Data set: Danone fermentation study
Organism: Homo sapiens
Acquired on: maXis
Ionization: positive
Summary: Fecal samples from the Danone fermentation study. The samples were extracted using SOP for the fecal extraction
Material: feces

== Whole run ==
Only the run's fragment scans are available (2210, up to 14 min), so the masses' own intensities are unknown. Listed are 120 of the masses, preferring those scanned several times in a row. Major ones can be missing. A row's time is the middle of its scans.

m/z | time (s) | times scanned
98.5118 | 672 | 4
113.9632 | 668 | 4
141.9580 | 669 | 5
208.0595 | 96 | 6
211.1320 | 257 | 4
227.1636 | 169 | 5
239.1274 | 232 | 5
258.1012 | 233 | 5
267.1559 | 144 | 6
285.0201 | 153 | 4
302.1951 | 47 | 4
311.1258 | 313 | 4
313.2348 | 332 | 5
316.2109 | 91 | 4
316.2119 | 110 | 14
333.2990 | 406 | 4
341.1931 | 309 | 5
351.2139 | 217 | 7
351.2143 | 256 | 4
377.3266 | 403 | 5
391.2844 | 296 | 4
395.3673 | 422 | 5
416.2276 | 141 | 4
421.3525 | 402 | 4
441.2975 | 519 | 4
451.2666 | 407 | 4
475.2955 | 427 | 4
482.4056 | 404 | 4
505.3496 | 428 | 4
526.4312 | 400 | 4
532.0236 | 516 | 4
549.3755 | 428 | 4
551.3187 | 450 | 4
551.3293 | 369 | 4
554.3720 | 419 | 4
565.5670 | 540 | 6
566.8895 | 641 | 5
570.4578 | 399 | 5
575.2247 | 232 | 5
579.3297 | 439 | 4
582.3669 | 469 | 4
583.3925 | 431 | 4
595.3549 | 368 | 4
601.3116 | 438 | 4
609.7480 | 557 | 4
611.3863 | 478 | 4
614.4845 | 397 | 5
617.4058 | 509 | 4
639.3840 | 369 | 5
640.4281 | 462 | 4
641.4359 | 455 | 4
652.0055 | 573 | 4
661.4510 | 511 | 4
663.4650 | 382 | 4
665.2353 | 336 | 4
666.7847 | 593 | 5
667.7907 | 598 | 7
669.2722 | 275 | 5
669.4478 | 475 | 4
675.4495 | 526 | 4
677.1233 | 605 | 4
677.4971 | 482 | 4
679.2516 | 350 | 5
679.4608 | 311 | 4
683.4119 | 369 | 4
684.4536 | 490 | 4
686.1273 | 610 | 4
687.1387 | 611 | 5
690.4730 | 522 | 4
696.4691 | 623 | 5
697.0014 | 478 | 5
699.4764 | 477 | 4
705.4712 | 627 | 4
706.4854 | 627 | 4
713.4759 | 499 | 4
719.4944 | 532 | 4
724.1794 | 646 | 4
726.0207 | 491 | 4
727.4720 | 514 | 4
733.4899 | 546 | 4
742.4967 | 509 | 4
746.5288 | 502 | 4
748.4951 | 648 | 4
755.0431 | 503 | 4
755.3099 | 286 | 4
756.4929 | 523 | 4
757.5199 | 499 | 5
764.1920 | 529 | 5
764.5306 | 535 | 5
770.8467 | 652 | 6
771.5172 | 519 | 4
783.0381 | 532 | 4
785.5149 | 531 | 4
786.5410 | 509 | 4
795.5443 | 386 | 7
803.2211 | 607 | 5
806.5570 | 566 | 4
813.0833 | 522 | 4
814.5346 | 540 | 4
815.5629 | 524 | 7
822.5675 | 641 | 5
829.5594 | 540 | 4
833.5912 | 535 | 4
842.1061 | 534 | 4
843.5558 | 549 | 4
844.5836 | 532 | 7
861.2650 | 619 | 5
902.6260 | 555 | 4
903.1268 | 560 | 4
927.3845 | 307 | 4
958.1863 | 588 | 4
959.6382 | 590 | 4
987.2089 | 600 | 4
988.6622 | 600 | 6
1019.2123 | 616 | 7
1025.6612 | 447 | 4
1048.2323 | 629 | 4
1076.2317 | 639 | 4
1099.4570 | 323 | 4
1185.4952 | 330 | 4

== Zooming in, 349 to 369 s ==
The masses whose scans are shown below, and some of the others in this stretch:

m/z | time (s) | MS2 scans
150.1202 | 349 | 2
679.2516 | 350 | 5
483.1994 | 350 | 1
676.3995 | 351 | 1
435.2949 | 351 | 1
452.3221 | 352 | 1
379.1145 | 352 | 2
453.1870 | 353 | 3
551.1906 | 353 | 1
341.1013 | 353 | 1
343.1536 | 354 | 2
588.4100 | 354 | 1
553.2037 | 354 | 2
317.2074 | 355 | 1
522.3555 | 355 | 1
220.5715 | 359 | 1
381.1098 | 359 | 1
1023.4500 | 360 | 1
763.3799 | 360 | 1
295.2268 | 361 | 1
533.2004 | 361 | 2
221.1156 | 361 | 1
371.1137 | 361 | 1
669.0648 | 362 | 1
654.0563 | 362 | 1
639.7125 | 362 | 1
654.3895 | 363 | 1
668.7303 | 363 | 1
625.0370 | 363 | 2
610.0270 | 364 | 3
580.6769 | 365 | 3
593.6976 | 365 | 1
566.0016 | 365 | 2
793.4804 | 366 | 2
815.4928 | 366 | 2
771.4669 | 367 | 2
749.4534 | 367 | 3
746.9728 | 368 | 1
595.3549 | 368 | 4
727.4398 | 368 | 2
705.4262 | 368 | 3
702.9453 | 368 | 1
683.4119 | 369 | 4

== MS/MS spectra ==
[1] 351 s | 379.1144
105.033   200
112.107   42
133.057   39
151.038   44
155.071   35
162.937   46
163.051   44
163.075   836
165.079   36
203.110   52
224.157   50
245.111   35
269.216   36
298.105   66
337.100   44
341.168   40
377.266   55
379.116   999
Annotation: Tentative composition C20H20NaO6+. (p = 0.83).
Annotated peaks:
  379.116 C20H20NaO6+ (precursor)
  163.075 C10H11O2+
  155.071 C8H11O3+
  151.038 C8H7O3+
  105.033 C7H5O+

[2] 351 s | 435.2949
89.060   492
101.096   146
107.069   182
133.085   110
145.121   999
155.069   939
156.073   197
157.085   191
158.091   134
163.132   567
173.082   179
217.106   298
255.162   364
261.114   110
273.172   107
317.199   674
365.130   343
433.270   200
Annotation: Composition C22H43O8+; not identified further. This scan alone may not settle the call.

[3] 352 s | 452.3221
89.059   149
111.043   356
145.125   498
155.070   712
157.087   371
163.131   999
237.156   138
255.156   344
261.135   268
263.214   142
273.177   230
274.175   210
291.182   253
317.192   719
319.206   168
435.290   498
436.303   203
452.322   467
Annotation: Tentative composition C22H46NO8+.

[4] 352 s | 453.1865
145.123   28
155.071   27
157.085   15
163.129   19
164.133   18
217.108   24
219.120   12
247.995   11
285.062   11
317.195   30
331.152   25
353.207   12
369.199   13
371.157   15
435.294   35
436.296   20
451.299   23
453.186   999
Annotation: Tentative composition C24H30NaO7+. This scan alone may not settle the call.

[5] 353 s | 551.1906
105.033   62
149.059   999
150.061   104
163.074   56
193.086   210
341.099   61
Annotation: C30H31O10+; most likely C30H30O10 as [M+H]+. No structure assigned. This scan alone may not settle the call. (p = 0.79).
Structure candidates for C30H30O10 [M+H]+, most likely first:
  0.14 O=C(OCCOCCOC(=O)c1ccccc1C(=O)OCCOCCOC(=O)c1ccccc1)c1ccccc1 (in silico)
  0.86 not listed
Annotated peaks:
  193.086 C11H13O3+
  149.059 C9H9O2+
  105.033 C7H5O+

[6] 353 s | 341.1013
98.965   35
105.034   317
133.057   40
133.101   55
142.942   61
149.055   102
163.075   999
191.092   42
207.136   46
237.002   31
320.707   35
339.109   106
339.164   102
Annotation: Tentative composition C19H17O6+. This scan alone may not settle the call. (p = 0.84).
Annotated peaks:
  163.075 C10H11O2+
  105.034 C7H5O+

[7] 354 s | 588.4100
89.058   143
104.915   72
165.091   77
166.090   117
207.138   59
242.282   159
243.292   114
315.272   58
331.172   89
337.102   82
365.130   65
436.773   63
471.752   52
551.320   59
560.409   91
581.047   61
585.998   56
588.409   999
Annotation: Tentative composition C30H55N5NaO5+. This ion alone may not settle the call.

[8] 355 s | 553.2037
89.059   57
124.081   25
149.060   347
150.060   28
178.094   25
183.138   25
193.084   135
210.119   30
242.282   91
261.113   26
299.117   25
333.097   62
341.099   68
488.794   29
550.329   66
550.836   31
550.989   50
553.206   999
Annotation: Tentative composition C28H34NaO10+. (p = 0.54).
Annotated peaks:
  553.206 C28H34NaO10+ (precursor)
  341.099 C17H18NaO6+
  333.097 C17H17O7+
  183.138 C11H19O2+
  149.060 C9H9O2+
  89.059 C4H9O2+

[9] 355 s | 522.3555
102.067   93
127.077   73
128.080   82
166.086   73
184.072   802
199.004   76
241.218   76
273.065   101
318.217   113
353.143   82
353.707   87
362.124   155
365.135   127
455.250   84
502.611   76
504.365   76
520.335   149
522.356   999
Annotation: Tentative composition C26H53NO7P+.

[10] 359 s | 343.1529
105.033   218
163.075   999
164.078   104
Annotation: [M+H]+ of C20H22O5; probably Di(propylene glycol) dibenzoate, CC(COCC(C)OC(=O)c1ccccc1)OC(=O)c1ccccc1 or a near isomer. (p = 0.84).
Structure candidates for C20H22O5 [M+H]+, most likely first:
  0.34 Di(propylene glycol) dibenzoate, CC(COCC(C)OC(=O)c1ccccc1)OC(=O)c1ccccc1
  0.11 2-(2-benzoyloxypropoxy)propyl benzoate, CC(COC(=O)c1ccccc1)OCC(C)OC(=O)c1ccccc1
  0.10 3-(3-benzoyloxypropoxy)propyl benzoate, O=C(OCCCOCCCOC(=O)c1ccccc1)c1ccccc1
  0.09 2-(1-benzoyloxypropan-2-yloxy)propyl benzoate, CC(COC(=O)c1ccccc1)OC(C)COC(=O)c1ccccc1
  0.36 not listed
Annotated peaks:
  163.075 C10H11O2+
  105.033 C7H5O+

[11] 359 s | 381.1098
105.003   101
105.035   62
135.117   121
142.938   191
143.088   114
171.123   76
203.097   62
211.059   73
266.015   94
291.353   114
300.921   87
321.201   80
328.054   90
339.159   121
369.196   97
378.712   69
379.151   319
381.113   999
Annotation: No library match. No confident formula. Small ions: 171.123 C7H15N4O+, 135.117 C10H15+.

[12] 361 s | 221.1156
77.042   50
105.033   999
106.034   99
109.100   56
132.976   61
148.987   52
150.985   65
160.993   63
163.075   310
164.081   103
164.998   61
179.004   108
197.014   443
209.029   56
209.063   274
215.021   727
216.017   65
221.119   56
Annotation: C13H17O3+; most likely C13H16O3 as [M+H]+. No structure assigned. Much of the strong signal is not assigned to this ion.

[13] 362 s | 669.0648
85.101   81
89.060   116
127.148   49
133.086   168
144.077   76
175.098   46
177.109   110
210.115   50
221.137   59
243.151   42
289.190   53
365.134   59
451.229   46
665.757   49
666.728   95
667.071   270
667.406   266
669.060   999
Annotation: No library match. No confident formula. Small ions: 127.148 C9H19+, 89.060 C4H9O2+, 85.101 C6H13+. Often a marker: 89.060 (polyethylene glycol unit); isomers are possible.

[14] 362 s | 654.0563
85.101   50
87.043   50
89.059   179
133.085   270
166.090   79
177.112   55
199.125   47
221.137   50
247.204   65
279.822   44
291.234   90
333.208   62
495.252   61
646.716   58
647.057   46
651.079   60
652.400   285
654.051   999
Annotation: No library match. No confident formula. Small ions: 89.059 C4H9O2+, 87.043 C4H7O2+, 85.101 C6H13+. Often a marker: 89.059 (polyethylene glycol unit); isomers are possible.

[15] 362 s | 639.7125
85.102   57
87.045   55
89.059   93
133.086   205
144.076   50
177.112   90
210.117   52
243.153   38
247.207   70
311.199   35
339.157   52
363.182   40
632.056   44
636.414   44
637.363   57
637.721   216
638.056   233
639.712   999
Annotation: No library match. No confident formula. Small ions: 144.076 C5H10N3O2+, 133.086 C6H13O3+, 87.045 C4H7O2+. Often a marker: 133.086 (polyethylene glycol unit); isomers are possible.

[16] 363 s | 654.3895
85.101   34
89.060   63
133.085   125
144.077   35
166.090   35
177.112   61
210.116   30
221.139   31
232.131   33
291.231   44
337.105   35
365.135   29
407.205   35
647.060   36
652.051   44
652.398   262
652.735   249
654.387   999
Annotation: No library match. No confident formula. Small ions: 89.060 C4H9O2+, 85.101 C6H13+. Often a marker: 89.060 (polyethylene glycol unit); isomers are possible.

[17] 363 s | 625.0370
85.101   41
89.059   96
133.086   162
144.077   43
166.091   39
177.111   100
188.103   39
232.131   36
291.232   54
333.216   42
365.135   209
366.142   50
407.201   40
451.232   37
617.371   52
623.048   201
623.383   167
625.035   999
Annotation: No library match. No confident formula. Small ions: 89.059 C4H9O2+, 85.101 C6H13+. Often a marker: 89.059 (polyethylene glycol unit); isomers are possible.

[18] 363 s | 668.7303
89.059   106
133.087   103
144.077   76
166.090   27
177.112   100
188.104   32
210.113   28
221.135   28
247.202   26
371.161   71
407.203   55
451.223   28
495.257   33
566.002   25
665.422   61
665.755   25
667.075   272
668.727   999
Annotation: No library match. No confident formula. Small ions: 133.087 C6H13O3+, 89.059 C4H9O2+. Often a marker: 133.087 (polyethylene glycol unit), 89.059 (polyethylene glycol unit); isomers are possible.

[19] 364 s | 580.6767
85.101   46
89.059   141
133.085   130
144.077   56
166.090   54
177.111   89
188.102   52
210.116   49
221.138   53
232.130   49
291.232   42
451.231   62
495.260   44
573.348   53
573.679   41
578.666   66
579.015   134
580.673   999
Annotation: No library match. No confident formula. Small ions: 89.059 C4H9O2+, 85.101 C6H13+. Often a marker: 89.059 (polyethylene glycol unit); isomers are possible.

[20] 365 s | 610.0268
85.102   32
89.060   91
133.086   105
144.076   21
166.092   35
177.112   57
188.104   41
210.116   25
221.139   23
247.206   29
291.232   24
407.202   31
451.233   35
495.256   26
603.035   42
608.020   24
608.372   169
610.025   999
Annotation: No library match. No confident formula. Small ions: 144.076 C5H10N3O2+, 133.086 C6H13O3+, 89.060 C4H9O2+, 85.102 C6H13+. Often a marker: 133.086 (polyethylene glycol unit), 89.060 (polyethylene glycol unit); isomers are possible.

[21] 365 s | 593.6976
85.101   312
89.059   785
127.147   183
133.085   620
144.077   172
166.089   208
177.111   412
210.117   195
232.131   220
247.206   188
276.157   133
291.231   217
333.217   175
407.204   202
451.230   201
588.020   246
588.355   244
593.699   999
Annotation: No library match. No confident formula. Small ions: 127.147 C9H19+, 89.059 C4H9O2+, 85.101 C6H13+. Often a marker: 89.059 (polyethylene glycol unit); isomers are possible.

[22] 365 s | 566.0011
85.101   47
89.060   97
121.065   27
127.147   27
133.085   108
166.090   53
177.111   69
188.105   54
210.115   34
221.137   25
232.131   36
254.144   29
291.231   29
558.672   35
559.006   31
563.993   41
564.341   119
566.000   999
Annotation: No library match. No confident formula. Small ions: 127.147 C9H19+, 121.065 C8H9O+, 89.060 C4H9O2+, 85.101 C6H13+. Often a marker: 89.060 (polyethylene glycol unit); isomers are possible.

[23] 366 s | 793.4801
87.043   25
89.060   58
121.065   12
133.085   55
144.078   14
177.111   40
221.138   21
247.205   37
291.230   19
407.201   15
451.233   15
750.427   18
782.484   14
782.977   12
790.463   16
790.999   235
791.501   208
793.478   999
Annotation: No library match. No confident formula. Small ions: 89.060 C4H9O2+, 87.043 C4H7O2+. Often a marker: 89.060 (polyethylene glycol unit); isomers are possible.

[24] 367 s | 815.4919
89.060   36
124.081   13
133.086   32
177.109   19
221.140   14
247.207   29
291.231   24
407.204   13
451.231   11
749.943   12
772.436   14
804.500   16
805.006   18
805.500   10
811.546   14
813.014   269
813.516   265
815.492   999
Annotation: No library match. No confident formula. Small ions: 133.086 C6H13O3+, 89.060 C4H9O2+.

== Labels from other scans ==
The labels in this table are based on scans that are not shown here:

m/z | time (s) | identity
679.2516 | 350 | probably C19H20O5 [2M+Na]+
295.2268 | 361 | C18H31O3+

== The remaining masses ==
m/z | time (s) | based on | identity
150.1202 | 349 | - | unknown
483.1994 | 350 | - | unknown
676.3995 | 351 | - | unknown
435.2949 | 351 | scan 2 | probably C22H43O8+
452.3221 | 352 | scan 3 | tentatively C22H46NO8+
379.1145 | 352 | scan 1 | tentatively C20H20NaO6+
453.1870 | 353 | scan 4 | tentatively C24H30NaO7+
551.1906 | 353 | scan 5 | probably C30H30O10 [M+H]+
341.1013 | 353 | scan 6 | tentatively C19H17O6+
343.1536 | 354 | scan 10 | likely Di(propylene glycol) dibenzoate or an isomer, C20H22O5 [M+H]+, usually a lab contaminant
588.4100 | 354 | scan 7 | tentatively C30H55N5NaO5+
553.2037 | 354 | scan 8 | tentatively C28H34NaO10+
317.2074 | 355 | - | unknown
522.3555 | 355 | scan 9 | tentatively C26H53NO7P+
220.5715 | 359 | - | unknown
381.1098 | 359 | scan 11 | unknown
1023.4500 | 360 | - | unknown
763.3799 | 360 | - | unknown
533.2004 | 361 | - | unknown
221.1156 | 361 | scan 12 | probably C13H16O3 [M+H]+ (the spectrum may be mixed)
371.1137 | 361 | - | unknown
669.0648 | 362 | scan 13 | unknown
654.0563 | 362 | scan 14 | unknown
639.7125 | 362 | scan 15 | unknown
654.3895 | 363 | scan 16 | unknown
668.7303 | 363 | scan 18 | unknown
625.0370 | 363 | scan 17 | unknown
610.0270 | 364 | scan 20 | unknown
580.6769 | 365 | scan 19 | unknown
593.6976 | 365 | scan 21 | unknown
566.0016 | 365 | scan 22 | unknown
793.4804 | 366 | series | likely an ethoxylated polymer, one of a series 44.026 Da apart in neutral mass
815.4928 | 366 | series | likely an ethoxylated polymer, one of a series 44.026 Da apart in neutral mass
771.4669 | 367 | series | likely an ethoxylated polymer, one of a series 44.026 Da apart in neutral mass
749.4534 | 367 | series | likely an ethoxylated polymer, one of a series 44.026 Da apart in neutral mass
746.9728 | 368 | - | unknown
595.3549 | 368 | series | likely an ethoxylated polymer, one of a series 44.026 Da apart in neutral mass
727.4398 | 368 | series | likely an ethoxylated polymer, one of a series 44.026 Da apart in neutral mass
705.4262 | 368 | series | likely an ethoxylated polymer, one of a series 44.026 Da apart in neutral mass
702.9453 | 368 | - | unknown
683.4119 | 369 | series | likely an ethoxylated polymer, one of a series 44.026 Da apart in neutral mass